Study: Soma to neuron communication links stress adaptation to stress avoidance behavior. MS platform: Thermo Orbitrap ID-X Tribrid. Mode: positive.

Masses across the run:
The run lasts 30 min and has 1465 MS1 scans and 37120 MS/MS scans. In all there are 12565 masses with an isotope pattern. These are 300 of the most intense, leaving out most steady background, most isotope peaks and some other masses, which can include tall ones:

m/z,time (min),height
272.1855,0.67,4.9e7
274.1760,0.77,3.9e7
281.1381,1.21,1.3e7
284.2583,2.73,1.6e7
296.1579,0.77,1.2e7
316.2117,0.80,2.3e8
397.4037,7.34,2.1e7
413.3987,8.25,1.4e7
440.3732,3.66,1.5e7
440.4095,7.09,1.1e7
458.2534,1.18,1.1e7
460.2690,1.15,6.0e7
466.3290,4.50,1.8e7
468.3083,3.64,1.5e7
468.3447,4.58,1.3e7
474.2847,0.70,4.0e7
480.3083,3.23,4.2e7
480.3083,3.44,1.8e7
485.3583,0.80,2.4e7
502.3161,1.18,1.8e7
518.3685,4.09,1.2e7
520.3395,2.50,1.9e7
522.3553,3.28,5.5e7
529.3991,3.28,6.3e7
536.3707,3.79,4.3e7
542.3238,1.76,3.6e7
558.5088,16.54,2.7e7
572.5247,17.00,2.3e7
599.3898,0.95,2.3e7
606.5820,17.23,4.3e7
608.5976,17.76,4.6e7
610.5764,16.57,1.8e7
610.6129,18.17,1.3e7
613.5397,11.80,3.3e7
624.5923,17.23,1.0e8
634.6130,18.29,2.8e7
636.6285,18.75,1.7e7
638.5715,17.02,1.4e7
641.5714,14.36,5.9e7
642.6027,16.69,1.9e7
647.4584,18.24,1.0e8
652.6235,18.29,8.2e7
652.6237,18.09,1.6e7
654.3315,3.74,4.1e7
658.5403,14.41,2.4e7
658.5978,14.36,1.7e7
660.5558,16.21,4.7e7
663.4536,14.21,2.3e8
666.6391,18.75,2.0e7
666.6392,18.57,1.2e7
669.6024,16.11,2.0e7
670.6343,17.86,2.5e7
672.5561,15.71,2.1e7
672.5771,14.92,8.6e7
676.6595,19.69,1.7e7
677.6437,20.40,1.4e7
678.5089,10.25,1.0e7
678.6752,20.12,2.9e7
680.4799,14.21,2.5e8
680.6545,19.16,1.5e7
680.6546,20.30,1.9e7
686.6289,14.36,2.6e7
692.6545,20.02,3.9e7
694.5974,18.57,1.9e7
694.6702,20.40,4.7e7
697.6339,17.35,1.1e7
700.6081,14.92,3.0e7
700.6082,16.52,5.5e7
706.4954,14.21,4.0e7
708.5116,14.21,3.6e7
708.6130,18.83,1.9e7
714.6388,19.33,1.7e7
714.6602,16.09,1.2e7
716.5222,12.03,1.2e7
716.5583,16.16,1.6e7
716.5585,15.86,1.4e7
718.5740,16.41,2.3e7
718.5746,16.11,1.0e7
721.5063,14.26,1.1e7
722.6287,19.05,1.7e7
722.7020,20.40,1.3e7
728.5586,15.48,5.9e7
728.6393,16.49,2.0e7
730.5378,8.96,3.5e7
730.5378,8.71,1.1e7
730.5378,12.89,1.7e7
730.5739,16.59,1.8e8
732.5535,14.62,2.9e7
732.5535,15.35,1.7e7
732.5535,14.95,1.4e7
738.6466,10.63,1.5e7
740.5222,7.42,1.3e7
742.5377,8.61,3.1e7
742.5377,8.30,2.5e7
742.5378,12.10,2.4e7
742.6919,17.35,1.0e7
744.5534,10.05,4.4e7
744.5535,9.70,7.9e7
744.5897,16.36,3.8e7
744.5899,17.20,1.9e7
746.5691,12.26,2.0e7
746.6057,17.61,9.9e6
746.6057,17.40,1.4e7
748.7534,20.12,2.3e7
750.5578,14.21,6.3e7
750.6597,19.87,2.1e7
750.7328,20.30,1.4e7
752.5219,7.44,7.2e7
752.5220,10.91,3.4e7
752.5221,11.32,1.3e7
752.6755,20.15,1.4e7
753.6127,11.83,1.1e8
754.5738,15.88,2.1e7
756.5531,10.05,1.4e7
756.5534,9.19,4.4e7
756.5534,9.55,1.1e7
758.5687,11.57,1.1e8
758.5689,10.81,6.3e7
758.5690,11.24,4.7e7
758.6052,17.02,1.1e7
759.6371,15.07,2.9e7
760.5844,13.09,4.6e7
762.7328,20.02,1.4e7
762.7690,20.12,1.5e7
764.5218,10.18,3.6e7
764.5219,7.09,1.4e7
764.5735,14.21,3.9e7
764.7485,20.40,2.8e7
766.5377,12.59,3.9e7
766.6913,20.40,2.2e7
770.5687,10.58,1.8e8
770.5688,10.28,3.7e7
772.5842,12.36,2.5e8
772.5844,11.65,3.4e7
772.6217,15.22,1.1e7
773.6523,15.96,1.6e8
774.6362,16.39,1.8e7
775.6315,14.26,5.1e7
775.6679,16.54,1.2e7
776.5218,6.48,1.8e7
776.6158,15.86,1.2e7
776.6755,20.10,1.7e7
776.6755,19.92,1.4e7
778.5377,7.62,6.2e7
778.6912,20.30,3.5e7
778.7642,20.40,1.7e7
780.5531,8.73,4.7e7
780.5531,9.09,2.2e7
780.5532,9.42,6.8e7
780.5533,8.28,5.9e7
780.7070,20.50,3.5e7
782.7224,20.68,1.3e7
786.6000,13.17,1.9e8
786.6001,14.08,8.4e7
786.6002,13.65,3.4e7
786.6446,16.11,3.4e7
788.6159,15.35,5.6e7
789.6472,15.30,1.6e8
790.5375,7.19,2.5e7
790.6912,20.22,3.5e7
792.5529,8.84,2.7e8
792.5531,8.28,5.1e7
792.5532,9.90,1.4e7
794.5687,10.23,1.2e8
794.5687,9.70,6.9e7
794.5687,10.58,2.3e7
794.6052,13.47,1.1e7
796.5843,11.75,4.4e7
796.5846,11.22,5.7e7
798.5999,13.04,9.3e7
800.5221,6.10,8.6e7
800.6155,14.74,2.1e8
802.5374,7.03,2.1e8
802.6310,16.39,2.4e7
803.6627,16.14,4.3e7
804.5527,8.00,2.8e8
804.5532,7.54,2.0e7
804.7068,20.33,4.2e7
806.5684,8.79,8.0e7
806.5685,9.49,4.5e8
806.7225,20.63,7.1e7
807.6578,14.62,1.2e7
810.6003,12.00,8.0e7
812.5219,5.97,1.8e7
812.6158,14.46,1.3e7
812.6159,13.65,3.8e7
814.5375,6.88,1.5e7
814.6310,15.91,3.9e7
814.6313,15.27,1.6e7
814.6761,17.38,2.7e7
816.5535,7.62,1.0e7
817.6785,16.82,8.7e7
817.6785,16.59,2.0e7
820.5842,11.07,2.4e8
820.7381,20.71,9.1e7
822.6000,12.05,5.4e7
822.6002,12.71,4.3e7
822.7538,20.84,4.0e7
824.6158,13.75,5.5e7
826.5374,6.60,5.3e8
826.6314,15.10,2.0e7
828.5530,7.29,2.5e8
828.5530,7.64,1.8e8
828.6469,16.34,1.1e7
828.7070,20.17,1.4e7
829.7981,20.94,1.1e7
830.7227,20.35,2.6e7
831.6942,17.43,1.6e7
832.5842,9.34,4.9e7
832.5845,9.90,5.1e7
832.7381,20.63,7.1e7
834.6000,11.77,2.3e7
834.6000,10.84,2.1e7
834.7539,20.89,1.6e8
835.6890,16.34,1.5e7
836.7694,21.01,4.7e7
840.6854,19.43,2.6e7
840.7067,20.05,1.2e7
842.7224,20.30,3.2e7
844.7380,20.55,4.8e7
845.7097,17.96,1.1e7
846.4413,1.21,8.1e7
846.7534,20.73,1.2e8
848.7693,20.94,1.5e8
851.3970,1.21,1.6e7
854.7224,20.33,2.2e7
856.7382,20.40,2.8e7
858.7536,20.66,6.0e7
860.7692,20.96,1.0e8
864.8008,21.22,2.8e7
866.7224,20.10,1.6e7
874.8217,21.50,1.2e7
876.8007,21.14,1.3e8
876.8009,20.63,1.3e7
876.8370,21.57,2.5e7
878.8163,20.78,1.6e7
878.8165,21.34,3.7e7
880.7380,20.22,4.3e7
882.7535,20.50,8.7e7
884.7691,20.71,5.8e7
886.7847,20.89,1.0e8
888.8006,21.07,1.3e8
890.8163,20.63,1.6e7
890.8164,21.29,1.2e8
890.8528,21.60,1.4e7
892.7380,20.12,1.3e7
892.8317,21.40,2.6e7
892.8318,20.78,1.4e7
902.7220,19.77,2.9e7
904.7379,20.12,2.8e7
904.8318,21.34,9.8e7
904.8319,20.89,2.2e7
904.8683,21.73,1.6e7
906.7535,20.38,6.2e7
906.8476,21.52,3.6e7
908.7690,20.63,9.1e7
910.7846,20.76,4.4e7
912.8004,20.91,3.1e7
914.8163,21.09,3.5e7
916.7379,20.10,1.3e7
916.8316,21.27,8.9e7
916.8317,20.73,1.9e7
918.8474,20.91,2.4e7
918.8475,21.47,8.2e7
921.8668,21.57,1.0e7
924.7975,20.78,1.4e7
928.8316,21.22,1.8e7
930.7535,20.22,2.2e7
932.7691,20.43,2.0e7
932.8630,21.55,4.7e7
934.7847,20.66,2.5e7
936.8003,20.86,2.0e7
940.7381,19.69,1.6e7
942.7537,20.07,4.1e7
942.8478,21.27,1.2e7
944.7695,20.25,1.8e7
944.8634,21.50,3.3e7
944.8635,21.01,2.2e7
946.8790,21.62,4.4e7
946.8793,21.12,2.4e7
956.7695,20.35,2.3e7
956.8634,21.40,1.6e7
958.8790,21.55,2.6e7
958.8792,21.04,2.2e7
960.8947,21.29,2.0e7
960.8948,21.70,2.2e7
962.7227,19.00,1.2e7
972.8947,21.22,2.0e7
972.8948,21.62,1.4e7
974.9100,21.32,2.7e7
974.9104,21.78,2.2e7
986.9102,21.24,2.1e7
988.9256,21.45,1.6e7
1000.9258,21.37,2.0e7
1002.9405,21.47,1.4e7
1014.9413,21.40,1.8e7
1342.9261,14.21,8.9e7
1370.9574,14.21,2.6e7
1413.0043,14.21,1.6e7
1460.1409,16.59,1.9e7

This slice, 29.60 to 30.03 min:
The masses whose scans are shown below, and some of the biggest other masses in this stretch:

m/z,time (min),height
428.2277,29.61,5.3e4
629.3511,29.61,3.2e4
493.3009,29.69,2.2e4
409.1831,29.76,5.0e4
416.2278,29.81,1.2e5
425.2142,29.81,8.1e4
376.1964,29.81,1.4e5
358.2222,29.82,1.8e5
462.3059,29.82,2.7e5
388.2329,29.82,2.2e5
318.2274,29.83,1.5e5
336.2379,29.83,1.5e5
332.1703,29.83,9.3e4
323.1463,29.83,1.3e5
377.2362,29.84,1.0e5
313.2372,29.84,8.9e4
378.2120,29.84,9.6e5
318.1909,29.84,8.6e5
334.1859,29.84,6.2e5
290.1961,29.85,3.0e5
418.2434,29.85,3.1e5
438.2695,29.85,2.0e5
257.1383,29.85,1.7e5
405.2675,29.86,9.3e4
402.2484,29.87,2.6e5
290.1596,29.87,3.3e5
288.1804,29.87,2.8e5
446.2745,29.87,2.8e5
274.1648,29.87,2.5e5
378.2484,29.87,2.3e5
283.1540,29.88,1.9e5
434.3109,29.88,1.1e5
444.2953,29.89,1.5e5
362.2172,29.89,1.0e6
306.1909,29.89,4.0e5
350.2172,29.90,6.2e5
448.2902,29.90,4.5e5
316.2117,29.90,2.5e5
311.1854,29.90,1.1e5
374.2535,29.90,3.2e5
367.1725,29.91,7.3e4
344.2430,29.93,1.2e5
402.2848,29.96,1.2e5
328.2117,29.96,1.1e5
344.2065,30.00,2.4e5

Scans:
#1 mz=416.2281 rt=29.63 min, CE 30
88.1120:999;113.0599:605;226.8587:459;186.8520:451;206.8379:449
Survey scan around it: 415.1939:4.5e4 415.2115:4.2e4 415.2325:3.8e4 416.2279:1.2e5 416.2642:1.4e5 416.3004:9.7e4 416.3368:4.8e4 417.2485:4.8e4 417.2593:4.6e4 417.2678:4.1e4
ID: Tentative composition C20H34NO8+. This ion alone may not settle the call. Confidence 0.57. The spectrum may be mixed.
Annotated peaks:
- 113.0599: C6H9O2+
- 88.1120: C5H14N+

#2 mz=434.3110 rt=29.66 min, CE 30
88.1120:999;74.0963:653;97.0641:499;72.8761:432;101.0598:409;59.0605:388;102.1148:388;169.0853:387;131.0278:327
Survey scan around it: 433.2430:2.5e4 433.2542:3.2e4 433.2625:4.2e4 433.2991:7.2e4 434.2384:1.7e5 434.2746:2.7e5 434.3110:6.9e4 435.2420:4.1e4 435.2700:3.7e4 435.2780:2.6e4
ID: Tentative composition C22H44NO7+. This ion alone may not settle the call. Confidence 0.56. The spectrum may be mixed.
Annotated peaks:
- 169.0853: C9H13O3+
- 101.0598: C5H9O2+
- 97.0641: C6H9O+
- 88.1120: C5H14N+
- 74.0963: C4H12N+

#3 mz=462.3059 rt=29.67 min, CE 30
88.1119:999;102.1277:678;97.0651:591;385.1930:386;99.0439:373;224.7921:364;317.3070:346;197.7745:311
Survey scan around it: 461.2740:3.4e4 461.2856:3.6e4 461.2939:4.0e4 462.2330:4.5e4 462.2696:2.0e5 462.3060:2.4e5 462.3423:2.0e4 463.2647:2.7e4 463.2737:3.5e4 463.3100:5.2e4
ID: Tentative composition C23H44NO8+. This ion alone may not settle the call. Confidence 0.71. The spectrum may be mixed.
Annotated peaks:
- 102.1277: C6H16N+
- 99.0439: C5H7O2+
- 97.0651: C6H9O+
- 88.1119: C5H14N+

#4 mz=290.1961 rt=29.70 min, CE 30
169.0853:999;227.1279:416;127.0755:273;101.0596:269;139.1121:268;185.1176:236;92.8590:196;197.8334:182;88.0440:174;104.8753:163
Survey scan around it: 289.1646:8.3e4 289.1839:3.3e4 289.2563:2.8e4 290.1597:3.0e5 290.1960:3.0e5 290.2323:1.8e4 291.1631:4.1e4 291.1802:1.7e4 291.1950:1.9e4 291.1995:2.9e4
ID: C14H28NO5+; most likely C14H24O5 as [M+NH4]+. No structure assigned. Some main peaks are unassigned, so the spectrum may be mixed. The spectrum may be mixed.

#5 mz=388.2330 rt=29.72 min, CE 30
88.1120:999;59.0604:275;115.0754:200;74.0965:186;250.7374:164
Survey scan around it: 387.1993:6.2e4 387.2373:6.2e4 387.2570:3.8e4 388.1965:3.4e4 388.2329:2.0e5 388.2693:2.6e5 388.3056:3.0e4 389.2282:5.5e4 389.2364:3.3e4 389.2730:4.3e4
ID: Tentative composition C19H34NO7+. This scan alone may not settle the call. Confidence 0.86. The spectrum may be mixed.
Annotated peaks:
- 115.0754: C6H11O2+
- 88.1120: C5H14N+
- 74.0965: C4H12N+

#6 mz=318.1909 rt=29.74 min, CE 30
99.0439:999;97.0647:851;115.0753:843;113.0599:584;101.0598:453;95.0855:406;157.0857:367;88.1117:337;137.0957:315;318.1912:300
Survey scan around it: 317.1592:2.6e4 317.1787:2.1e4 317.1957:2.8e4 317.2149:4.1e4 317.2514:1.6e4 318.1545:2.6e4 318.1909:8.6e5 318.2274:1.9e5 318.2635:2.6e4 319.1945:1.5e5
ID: Ion formula C15H28NO6+; adduct and structure open. Confidence 0.98.
Annotated peaks:
- 318.1912: precursor
- 157.0857: C8H13O3+
- 137.0957: C9H13O+
- 115.0753: C6H11O2+
- 113.0599: C6H9O2+
- 101.0598: C5H9O2+
- 99.0439: C5H7O2+
- 97.0647: C6H9O+
- 95.0855: C7H11+

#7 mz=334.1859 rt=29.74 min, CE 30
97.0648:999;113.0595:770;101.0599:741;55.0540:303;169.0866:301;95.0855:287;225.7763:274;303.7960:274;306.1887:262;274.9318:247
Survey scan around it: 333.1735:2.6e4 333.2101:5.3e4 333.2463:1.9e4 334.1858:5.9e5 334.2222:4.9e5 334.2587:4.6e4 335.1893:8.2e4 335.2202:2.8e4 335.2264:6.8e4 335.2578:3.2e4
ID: C15H28NO7+; most likely C15H24O7 as [M+NH4]+. No structure assigned. This scan alone may not settle the call. Confidence 0.75.
Annotated peaks:
- 113.0595: C6H9O2+
- 101.0599: C5H9O2+
- 97.0648: C6H9O+
- 95.0855: C7H11+
- 55.0540: C4H7+

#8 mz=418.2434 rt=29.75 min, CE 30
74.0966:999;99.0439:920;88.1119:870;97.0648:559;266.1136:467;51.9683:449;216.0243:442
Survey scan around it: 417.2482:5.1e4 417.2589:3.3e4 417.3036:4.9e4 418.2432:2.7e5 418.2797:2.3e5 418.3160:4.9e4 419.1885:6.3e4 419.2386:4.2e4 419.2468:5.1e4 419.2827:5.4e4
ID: Tentative composition C20H36NO8+. This scan alone may not settle the call. Confidence 0.83. The spectrum may be mixed.
Annotated peaks:
- 99.0439: C5H7O2+
- 97.0648: C6H9O+
- 88.1119: C5H14N+
- 74.0966: C4H12N+

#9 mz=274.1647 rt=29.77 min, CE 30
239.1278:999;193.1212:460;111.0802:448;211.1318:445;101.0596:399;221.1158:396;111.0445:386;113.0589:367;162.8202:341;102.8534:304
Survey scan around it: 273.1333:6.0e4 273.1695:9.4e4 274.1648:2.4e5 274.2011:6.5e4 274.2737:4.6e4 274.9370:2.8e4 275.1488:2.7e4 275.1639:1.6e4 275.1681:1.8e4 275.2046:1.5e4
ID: C13H24NO5+; most likely C13H20O5 as [M+NH4]+. No structure assigned. Confidence 0.94.
Candidates for C13H20O5 [M+NH4]+, with the chance of each:
- 19% CC1CC(C)(C2OC(=O)C(C)C(O)C2C)OC1=O
- 8% CC(=O)C1(C)CC2(O)CC(C)(C(C)=O)OC2(C)O1
- 73% something else
Annotated peaks:
- 239.1278: C13H19O4+ (H2O + NH3 lost)
- 221.1158: C13H17O3+ (2 H2O + NH3 lost)
- 211.1318: C12H19O3+ (CH5NO2 lost)
- 193.1212: C12H17O2+
- 113.0589: C6H9O2+
- 111.0802: C7H11O+
- 111.0445: C6H7O2+
- 101.0596: C5H9O2+

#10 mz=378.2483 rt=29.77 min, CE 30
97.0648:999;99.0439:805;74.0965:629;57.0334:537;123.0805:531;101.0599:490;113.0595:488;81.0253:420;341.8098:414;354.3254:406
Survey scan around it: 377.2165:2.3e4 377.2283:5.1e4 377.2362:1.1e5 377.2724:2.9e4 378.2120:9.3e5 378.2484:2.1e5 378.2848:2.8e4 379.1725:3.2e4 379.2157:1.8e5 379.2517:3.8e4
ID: Ion formula C18H36NO7+; adduct and structure open. Confidence 0.98.
Annotated peaks:
- 123.0805: C8H11O+
- 113.0595: C6H9O2+
- 101.0599: C5H9O2+
- 99.0439: C5H7O2+
- 97.0648: C6H9O+
- 57.0334: C3H5O+

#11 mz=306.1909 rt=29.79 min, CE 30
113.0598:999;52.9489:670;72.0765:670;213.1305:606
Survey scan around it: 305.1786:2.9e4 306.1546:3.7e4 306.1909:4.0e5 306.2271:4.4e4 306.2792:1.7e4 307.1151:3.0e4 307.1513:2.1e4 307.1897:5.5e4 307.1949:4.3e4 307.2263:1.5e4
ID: Tentative composition C14H28NO6+. Some main peaks are unassigned, so the spectrum may be mixed.

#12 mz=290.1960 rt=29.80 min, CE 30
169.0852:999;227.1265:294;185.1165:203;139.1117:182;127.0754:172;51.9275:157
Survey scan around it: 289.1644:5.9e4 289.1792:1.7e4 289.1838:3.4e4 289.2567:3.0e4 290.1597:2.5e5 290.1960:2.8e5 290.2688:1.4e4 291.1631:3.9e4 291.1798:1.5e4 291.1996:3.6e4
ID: C14H28NO5+; most likely C14H24O5 as [M+NH4]+. No structure assigned. Some main peaks are unassigned, so the spectrum may be mixed. The spectrum may be mixed.

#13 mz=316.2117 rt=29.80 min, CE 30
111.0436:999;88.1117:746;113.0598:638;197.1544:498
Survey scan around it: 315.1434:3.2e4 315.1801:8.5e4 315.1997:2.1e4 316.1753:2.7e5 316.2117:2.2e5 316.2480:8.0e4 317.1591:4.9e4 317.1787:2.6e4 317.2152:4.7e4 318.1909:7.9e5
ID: Tentative composition C16H30NO5+. This scan alone may not settle the call. Confidence 0.88. The spectrum may be mixed.
Annotated peaks:
- 113.0598: C6H9O2+
- 111.0436: C6H7O2+
- 88.1117: C5H14N+

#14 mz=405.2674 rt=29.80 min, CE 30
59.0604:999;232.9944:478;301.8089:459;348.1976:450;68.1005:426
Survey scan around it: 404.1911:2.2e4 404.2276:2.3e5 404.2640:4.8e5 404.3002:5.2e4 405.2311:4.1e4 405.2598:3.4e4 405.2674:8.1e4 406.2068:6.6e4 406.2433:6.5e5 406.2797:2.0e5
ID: Tentative composition C20H38NO7+. The selected precursor is its M+1 isotope peak. The spectrum may be mixed.

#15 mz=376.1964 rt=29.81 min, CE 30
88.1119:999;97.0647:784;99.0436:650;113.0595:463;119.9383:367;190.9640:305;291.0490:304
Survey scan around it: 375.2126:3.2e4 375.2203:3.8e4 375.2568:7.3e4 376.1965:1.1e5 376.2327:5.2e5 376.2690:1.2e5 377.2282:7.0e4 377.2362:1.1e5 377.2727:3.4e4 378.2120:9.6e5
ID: Tentative composition C17H30NO8+. Confidence 0.57. The spectrum may be mixed.
Annotated peaks:
- 113.0595: C6H9O2+
- 99.0436: C5H7O2+
- 97.0647: C6H9O+
- 88.1119: C5H14N+

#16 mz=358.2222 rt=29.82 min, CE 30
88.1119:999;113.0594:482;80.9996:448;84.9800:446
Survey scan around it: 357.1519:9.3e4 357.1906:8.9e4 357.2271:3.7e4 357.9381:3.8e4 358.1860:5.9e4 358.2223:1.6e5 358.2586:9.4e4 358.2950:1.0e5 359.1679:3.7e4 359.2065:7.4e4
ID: Tentative composition C18H32NO6+. This scan alone may not settle the call. Confidence 0.83. The spectrum may be mixed.
Annotated peaks:
- 113.0594: C6H9O2+
- 88.1119: C5H14N+

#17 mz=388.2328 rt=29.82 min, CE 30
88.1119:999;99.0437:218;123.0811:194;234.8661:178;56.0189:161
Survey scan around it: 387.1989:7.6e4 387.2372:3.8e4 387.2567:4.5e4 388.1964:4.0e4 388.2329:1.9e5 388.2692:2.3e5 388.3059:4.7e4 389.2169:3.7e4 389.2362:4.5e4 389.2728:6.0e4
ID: Tentative composition C19H34NO7+. This scan alone may not settle the call. Confidence 0.86. The spectrum may be mixed.
Annotated peaks:
- 123.0811: C8H11O+
- 99.0437: C5H7O2+
- 88.1119: C5H14N+

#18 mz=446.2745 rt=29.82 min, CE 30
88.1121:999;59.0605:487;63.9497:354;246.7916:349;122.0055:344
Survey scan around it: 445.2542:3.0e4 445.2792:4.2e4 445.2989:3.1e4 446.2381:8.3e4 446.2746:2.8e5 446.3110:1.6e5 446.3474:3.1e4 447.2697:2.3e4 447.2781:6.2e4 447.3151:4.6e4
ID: Tentative composition C22H40NO8+. This scan alone may not settle the call. Some main peaks are unassigned, so the spectrum may be mixed. The spectrum may be mixed.

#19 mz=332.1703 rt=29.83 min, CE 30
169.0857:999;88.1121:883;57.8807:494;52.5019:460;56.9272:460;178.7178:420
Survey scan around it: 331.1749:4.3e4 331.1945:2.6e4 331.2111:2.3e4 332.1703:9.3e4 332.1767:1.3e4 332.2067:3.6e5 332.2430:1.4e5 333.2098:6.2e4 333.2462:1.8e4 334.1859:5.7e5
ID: Tentative composition C15H26NO7+. Confidence 0.52. The spectrum may be mixed.
Annotated peaks:
- 169.0857: C9H13O3+
- 88.1121: C5H14N+

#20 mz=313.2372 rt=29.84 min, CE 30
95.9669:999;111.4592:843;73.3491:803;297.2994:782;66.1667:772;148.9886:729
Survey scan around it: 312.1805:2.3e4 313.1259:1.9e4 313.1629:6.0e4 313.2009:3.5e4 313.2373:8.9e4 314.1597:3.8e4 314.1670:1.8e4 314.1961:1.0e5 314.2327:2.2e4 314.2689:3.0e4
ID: Tentative composition C18H33O4+. Some main peaks are unassigned, so the spectrum may be mixed. The spectrum may be mixed.

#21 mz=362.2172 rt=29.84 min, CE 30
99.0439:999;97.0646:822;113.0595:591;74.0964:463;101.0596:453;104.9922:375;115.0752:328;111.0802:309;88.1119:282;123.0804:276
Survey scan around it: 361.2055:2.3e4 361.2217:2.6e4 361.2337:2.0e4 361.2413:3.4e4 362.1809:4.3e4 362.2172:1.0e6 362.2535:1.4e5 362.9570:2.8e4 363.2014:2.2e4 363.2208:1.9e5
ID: Ion formula C17H32NO7+; adduct and structure open. Confidence 0.98.
Annotated peaks:
- 123.0804: C8H11O+
- 115.0752: C6H11O2+
- 113.0595: C6H9O2+
- 111.0802: C7H11O+
- 101.0596: C5H9O2+
- 99.0439: C5H7O2+
- 97.0646: C6H9O+

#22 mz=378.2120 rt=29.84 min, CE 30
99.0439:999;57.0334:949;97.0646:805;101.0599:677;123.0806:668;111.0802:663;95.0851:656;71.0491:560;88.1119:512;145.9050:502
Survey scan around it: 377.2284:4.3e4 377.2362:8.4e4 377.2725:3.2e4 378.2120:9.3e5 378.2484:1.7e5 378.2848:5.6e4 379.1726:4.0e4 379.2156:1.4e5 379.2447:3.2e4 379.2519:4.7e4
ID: Tentative composition C17H32NO8+. Confidence 0.51.
Annotated peaks:
- 123.0806: C8H11O+
- 111.0802: C7H11O+
- 101.0599: C5H9O2+
- 99.0439: C5H7O2+
- 97.0646: C6H9O+
- 95.0851: C7H11+
- 88.1119: C5H14N+
- 71.0491: C4H7O+
- 57.0334: C3H5O+

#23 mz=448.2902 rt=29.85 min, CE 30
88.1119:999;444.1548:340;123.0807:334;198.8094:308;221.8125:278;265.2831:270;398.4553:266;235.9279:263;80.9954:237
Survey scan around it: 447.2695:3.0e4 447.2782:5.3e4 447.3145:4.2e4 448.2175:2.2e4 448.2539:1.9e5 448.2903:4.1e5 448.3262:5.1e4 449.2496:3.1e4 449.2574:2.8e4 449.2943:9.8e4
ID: Ion formula C22H42NO8+; adduct and structure open. This scan alone may not settle the call. Some main peaks are unassigned, so the spectrum may be mixed.

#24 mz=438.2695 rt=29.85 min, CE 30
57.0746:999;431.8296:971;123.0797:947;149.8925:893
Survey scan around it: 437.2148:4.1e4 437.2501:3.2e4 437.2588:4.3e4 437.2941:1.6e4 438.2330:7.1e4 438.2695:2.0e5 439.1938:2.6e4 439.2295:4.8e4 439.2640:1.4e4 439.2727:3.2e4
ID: Tentative composition C20H40NO9+. This ion alone may not settle the call. Some main peaks are unassigned, so the spectrum may be mixed.

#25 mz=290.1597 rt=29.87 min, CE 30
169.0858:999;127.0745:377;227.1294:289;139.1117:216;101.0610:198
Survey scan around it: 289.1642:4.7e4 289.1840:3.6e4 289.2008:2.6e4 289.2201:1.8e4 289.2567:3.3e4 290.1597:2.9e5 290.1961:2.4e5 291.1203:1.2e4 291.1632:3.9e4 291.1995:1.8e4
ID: Ion formula C13H24NO6+; adduct and structure open. Confidence 0.95.
Annotated peaks:
- 169.0858: C9H13O3+
- 139.1117: C9H15O+
- 127.0745: C7H11O2+

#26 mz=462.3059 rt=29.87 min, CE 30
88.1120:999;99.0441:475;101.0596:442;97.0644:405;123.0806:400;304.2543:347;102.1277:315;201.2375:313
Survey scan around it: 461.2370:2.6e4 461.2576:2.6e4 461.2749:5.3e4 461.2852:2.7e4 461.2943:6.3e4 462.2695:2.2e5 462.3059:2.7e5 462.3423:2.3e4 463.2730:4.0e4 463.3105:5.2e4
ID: Tentative composition C23H44NO8+. This ion alone may not settle the call. Confidence 0.70.
Annotated peaks:
- 123.0806: C8H11O+
- 102.1277: C6H16N+
- 101.0596: C5H9O2+
- 99.0441: C5H7O2+
- 97.0644: C6H9O+
- 88.1120: C5H14N+

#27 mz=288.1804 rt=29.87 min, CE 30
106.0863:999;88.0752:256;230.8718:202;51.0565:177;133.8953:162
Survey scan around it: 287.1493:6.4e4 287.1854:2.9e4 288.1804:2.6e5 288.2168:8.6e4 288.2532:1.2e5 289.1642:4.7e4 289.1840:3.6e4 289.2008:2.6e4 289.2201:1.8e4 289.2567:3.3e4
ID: Ion formula C14H26NO5+; adduct and structure open. Confidence 0.97.
Annotated peaks:
- 106.0863: C4H12NO2+
- 88.0752: C4H10NO+

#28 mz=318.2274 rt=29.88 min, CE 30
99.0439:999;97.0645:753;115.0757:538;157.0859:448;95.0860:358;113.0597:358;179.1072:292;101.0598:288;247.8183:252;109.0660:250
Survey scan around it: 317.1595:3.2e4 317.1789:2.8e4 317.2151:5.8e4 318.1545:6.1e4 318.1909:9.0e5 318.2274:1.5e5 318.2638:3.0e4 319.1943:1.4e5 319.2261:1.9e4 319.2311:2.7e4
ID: Tentative composition C16H32NO5+. Confidence 0.83. The spectrum may be mixed.
Annotated peaks:
- 157.0859: C8H13O3+
- 115.0757: C6H11O2+
- 113.0597: C6H9O2+
- 101.0598: C5H9O2+
- 99.0439: C5H7O2+
- 97.0645: C6H9O+
- 95.0860: C7H11+

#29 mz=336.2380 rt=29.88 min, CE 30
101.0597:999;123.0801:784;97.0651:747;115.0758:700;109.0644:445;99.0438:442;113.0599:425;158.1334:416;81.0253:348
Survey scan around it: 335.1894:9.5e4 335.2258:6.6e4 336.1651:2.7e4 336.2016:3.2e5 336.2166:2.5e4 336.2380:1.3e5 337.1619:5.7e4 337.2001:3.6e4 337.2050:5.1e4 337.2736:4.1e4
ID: Tentative composition C16H34NO6+. Confidence 0.77. The spectrum may be mixed.
Annotated peaks:
- 123.0801: C8H11O+
- 115.0758: C6H11O2+
- 113.0599: C6H9O2+
- 109.0644: C7H9O+
- 101.0597: C5H9O2+
- 99.0438: C5H7O2+
- 97.0651: C6H9O+

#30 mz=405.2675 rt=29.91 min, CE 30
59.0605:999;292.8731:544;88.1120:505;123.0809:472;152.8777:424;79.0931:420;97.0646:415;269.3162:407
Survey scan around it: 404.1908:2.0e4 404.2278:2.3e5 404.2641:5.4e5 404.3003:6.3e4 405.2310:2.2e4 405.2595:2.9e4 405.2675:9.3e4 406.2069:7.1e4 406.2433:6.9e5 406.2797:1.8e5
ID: Tentative composition C20H38NO7+. The selected precursor is its M+1 isotope peak.

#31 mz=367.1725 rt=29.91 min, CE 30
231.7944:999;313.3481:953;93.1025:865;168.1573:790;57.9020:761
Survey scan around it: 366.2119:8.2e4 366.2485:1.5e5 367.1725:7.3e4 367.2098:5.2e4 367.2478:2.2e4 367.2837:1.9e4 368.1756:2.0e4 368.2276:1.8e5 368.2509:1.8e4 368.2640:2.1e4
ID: Tentative composition C17H28NaO7+. This ion alone may not settle the call. Some main peaks are unassigned, so the spectrum may be mixed. The spectrum may be mixed.

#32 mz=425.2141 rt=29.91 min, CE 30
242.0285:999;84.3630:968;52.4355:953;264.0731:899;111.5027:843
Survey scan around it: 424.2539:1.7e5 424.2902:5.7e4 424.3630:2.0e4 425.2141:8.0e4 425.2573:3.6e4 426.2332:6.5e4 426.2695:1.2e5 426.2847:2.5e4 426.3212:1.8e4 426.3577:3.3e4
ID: Tentative composition C20H34NaO8+. This ion alone may not settle the call. Some main peaks are unassigned, so the spectrum may be mixed.

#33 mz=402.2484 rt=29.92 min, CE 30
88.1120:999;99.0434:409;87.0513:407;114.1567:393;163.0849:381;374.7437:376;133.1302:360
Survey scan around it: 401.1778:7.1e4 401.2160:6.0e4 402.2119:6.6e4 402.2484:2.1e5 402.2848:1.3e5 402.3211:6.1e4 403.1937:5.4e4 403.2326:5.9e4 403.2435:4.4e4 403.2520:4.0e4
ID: Tentative composition C20H36NO7+. This scan alone may not settle the call. The spectrum may be mixed.

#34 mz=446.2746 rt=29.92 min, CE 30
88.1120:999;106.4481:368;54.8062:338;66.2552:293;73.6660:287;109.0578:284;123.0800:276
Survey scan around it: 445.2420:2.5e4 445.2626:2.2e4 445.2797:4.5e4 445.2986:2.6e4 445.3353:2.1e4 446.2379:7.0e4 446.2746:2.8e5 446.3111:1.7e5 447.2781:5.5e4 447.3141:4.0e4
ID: Tentative composition C22H40NO8+. This scan alone may not settle the call. Some main peaks are unassigned, so the spectrum may be mixed.

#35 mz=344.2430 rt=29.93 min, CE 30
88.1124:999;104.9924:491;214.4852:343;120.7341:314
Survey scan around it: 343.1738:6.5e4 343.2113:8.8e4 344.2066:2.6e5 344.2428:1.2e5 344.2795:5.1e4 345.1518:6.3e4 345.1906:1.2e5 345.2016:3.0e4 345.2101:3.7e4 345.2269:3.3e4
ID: Tentative composition C18H34NO5+. This scan alone may not settle the call. Some main peaks are unassigned, so the spectrum may be mixed. The spectrum may be mixed.

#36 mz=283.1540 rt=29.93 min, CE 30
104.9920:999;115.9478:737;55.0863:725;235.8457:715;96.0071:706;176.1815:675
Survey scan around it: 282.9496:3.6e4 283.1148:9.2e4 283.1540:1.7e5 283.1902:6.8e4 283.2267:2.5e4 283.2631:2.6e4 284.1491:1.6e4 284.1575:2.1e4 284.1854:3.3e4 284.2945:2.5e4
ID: Tentative composition C15H23O5+. This ion alone may not settle the call. Some main peaks are unassigned, so the spectrum may be mixed. The spectrum may be mixed.

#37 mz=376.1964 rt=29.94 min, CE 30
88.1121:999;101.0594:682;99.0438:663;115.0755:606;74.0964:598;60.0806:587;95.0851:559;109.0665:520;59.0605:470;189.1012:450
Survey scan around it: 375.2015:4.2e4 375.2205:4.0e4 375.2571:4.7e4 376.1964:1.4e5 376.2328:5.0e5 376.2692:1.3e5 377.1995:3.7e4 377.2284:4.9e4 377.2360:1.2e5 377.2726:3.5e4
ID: Tentative composition C17H30NO8+. This scan alone may not settle the call. Confidence 0.84. The spectrum may be mixed.
Annotated peaks:
- 115.0755: C6H11O2+
- 101.0594: C5H9O2+
- 99.0438: C5H7O2+
- 95.0851: C7H11+

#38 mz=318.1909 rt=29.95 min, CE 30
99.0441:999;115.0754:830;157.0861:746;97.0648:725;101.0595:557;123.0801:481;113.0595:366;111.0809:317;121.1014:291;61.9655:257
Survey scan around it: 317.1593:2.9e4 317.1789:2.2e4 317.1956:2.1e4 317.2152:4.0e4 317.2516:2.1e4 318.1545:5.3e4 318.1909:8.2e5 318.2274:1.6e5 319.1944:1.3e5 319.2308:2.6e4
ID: Tentative composition C15H28NO6+. Confidence 0.87.
Annotated peaks:
- 157.0861: C8H13O3+
- 123.0801: C8H11O+
- 121.1014: C9H13+
- 115.0754: C6H11O2+
- 113.0595: C6H9O2+
- 111.0809: C7H11O+
- 101.0595: C5H9O2+
- 99.0441: C5H7O2+
- 97.0648: C6H9O+

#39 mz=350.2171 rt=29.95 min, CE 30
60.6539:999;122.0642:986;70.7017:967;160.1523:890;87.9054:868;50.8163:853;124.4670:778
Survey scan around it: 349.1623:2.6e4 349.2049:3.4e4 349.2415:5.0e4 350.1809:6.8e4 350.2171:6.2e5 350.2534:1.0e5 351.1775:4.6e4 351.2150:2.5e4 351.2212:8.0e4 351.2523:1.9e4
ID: Ion formula C16H32NO7+; adduct and structure open. This scan alone may not settle the call. Some main peaks are unassigned, so the spectrum may be mixed.

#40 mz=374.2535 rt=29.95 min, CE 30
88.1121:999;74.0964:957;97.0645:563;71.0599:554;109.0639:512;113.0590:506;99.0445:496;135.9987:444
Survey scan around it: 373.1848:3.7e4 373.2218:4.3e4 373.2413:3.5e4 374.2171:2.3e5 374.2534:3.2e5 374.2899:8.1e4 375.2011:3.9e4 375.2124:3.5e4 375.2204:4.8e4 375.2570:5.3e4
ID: Tentative composition C19H36NO6+. Confidence 0.52. The spectrum may be mixed.
Annotated peaks:
- 113.0590: C6H9O2+
- 109.0639: C7H9O+
- 99.0445: C5H7O2+
- 97.0645: C6H9O+
- 88.1121: C5H14N+
- 74.0964: C4H12N+

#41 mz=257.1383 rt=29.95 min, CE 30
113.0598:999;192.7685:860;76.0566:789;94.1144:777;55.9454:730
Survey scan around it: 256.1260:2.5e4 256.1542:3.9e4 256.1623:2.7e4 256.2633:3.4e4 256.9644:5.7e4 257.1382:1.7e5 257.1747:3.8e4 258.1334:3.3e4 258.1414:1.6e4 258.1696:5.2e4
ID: Ion formula C13H21O5+; adduct and structure open. This ion alone may not settle the call. Some main peaks are unassigned, so the spectrum may be mixed.

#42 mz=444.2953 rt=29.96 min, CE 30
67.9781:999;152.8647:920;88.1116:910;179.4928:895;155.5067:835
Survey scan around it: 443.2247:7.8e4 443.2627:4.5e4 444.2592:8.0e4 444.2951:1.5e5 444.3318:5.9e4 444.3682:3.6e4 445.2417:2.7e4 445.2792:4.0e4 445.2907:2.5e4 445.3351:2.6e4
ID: Tentative composition C23H42NO7+. This scan alone may not settle the call. Some main peaks are unassigned, so the spectrum may be mixed. The spectrum may be mixed.

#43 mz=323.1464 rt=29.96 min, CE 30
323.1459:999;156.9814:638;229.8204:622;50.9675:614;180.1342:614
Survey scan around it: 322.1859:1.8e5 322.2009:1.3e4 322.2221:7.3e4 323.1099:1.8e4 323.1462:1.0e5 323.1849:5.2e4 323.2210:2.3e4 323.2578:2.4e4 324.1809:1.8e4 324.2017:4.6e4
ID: Tentative composition C15H24NaO6+. This ion alone may not settle the call. Some main peaks are unassigned, so the spectrum may be mixed. The spectrum may be mixed.

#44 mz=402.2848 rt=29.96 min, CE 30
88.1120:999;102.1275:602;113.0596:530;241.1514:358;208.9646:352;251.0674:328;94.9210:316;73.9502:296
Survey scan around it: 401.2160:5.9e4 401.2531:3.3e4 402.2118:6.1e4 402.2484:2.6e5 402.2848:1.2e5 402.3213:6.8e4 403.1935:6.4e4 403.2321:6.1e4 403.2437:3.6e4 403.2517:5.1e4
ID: Tentative composition C21H40NO6+. Confidence 0.75. The spectrum may be mixed.
Annotated peaks:
- 113.0596: C6H9O2+
- 102.1275: C6H16N+
- 88.1120: C5H14N+

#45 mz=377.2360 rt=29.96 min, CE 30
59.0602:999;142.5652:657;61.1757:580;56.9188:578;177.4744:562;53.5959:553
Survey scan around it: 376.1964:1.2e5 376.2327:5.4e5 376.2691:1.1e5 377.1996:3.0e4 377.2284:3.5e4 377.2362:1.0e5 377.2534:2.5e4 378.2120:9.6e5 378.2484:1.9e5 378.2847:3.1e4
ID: Tentative composition C18H34NO7+. The selected precursor is its M+1 isotope peak. The spectrum may be mixed.

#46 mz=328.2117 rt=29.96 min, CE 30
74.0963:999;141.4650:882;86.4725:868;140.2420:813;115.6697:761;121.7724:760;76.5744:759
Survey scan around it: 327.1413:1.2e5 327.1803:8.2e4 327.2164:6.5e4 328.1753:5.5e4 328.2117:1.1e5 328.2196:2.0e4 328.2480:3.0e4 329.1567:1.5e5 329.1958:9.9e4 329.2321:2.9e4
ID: Tentative composition C17H30NO5+. This ion alone may not settle the call. Some main peaks are unassigned, so the spectrum may be mixed. The spectrum may be mixed.

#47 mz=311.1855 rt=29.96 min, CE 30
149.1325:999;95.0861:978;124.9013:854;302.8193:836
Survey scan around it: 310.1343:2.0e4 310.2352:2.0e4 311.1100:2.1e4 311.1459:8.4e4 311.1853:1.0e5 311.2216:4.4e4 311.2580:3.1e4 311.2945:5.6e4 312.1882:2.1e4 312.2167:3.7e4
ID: Tentative composition C17H27O5+. This ion alone may not settle the call. Confidence 0.58. The spectrum may be mixed.
Annotated peaks:
- 149.1325: C11H17+
- 95.0861: C7H11+

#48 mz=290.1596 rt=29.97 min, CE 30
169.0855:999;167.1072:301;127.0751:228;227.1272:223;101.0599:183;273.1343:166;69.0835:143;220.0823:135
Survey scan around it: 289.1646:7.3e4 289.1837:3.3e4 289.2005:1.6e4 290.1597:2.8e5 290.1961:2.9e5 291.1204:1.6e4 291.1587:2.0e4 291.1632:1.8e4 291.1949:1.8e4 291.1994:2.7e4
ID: C13H24NO6+; most likely C13H20O6 as [M+NH4]+. No structure assigned. Confidence 0.83. The spectrum may be mixed.
Annotated peaks:
- 227.1272: C12H19O4+ (CH5NO2 lost)
- 169.0855: C9H13O3+
- 167.1072: C10H15O2+
- 127.0751: C7H11O2+
- 101.0599: C5H9O2+

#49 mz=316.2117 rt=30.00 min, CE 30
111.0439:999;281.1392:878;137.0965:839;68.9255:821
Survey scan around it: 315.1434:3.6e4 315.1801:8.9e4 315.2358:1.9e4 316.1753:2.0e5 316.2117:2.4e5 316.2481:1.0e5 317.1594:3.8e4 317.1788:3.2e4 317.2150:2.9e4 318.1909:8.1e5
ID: Ion formula C16H30NO5+; adduct and structure open. Confidence 0.93.
Annotated peaks:
- 137.0965: C9H13O+
- 111.0439: C6H7O2+

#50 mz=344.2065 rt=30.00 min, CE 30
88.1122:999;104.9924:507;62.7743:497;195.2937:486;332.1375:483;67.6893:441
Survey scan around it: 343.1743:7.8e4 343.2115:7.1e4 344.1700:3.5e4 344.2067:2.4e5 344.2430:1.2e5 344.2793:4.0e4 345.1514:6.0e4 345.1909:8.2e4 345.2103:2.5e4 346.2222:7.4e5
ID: Tentative composition C17H30NO6+. This scan alone may not settle the call. Some main peaks are unassigned, so the spectrum may be mixed. The spectrum may be mixed.

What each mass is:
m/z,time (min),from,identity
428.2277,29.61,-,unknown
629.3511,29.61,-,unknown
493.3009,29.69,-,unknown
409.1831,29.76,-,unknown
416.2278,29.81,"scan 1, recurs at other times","tentatively C20H34NO8+ (the spectrum may be mixed) (perhaps background, or a peak's tail)"
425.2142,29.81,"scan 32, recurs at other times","tentatively C20H34NaO8+ (the spectrum may be mixed) (perhaps background, or a peak's tail)"
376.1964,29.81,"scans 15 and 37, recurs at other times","tentatively C17H30NO8+ (the spectrum may be mixed) (perhaps background, or a peak's tail)"
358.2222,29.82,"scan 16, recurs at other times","tentatively C18H32NO6+ (the spectrum may be mixed) (perhaps background, or a peak's tail)"
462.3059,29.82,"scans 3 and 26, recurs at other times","tentatively C23H44NO8+ (the spectrum may be mixed) (perhaps background, or a peak's tail)"
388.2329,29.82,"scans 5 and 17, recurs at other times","tentatively C19H34NO7+ (the spectrum may be mixed) (perhaps background, or a peak's tail)"
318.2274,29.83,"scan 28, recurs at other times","tentatively C16H32NO5+ (the spectrum may be mixed) (perhaps background, or a peak's tail)"
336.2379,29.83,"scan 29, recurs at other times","tentatively C16H34NO6+ (the spectrum may be mixed) (perhaps background, or a peak's tail)"
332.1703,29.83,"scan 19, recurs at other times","tentatively C15H26NO7+ (the spectrum may be mixed) (perhaps background, or a peak's tail)"
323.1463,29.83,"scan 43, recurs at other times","tentatively C15H24NaO6+ (the spectrum may be mixed) (perhaps background, or a peak's tail)"
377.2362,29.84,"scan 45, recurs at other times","perhaps an isotope peak of C18H34NO7+ (perhaps background, or a peak's tail)"
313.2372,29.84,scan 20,tentatively C18H33O4+ (the spectrum may be mixed)
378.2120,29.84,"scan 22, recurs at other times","tentatively C17H32NO8+ (perhaps background, or a peak's tail)"
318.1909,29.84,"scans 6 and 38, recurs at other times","C15H28NO6+ (perhaps background, or a peak's tail)"
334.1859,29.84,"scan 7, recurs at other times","probably C15H24O7 [M+NH4]+ (perhaps background, or a peak's tail)"
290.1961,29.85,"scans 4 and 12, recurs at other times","probably C14H24O5 [M+NH4]+ (the spectrum may be mixed) (perhaps background, or a peak's tail)"
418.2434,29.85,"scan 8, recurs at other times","tentatively C20H36NO8+ (the spectrum may be mixed) (perhaps background, or a peak's tail)"
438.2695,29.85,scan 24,tentatively C20H40NO9+ (the spectrum may be mixed)
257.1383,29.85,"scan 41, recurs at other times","probably C13H21O5+ (the spectrum may be mixed) (perhaps background, or a peak's tail)"
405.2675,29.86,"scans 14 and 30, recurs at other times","perhaps an isotope peak of C20H38NO7+ (perhaps background, or a peak's tail)"
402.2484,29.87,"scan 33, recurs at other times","tentatively C20H36NO7+ (the spectrum may be mixed) (perhaps background, or a peak's tail)"
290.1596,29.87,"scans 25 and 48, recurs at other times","probably C13H20O6 [M+NH4]+ (the spectrum may be mixed) (perhaps background, or a peak's tail)"
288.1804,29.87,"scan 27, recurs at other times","C14H26NO5+ (perhaps background, or a peak's tail)"
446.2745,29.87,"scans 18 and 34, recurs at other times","tentatively C22H40NO8+ (the spectrum may be mixed) (perhaps background, or a peak's tail)"
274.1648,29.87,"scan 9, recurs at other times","probably C13H20O5 [M+NH4]+ (perhaps background, or a peak's tail)"
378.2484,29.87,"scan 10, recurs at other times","C18H36NO7+ (perhaps background, or a peak's tail)"
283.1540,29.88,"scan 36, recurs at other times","tentatively C15H23O5+ (the spectrum may be mixed) (perhaps background, or a peak's tail)"
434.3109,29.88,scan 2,tentatively C22H44NO7+ (the spectrum may be mixed)
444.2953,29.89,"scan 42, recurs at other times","tentatively C23H42NO7+ (the spectrum may be mixed) (perhaps background, or a peak's tail)"
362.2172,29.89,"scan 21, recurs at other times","C17H32NO7+ (perhaps background, or a peak's tail)"
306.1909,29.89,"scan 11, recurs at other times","tentatively C14H28NO6+ (the spectrum may be mixed) (perhaps background, or a peak's tail)"
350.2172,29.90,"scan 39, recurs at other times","probably C16H32NO7+ (the spectrum may be mixed) (perhaps background, or a peak's tail)"
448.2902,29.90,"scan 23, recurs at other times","probably C22H42NO8+ (the spectrum may be mixed) (perhaps background, or a peak's tail)"
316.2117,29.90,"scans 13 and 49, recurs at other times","tentatively C16H30NO5+ (the spectrum may be mixed) (perhaps background, or a peak's tail)"
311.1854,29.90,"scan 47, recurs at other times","tentatively C17H27O5+ (the spectrum may be mixed) (perhaps background, or a peak's tail)"
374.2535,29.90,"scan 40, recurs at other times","tentatively C19H36NO6+ (the spectrum may be mixed) (perhaps background, or a peak's tail)"
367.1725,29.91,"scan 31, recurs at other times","tentatively C17H28NaO7+ (the spectrum may be mixed) (perhaps background, or a peak's tail)"
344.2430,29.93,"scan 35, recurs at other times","tentatively C18H34NO5+ (the spectrum may be mixed) (perhaps background, or a peak's tail)"
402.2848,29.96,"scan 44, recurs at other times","tentatively C21H40NO6+ (the spectrum may be mixed) (perhaps background, or a peak's tail)"
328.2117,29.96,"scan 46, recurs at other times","tentatively C17H30NO5+ (the spectrum may be mixed) (perhaps background, or a peak's tail)"
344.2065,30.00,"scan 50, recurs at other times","tentatively C17H30NO6+ (the spectrum may be mixed) (perhaps background, or a peak's tail)"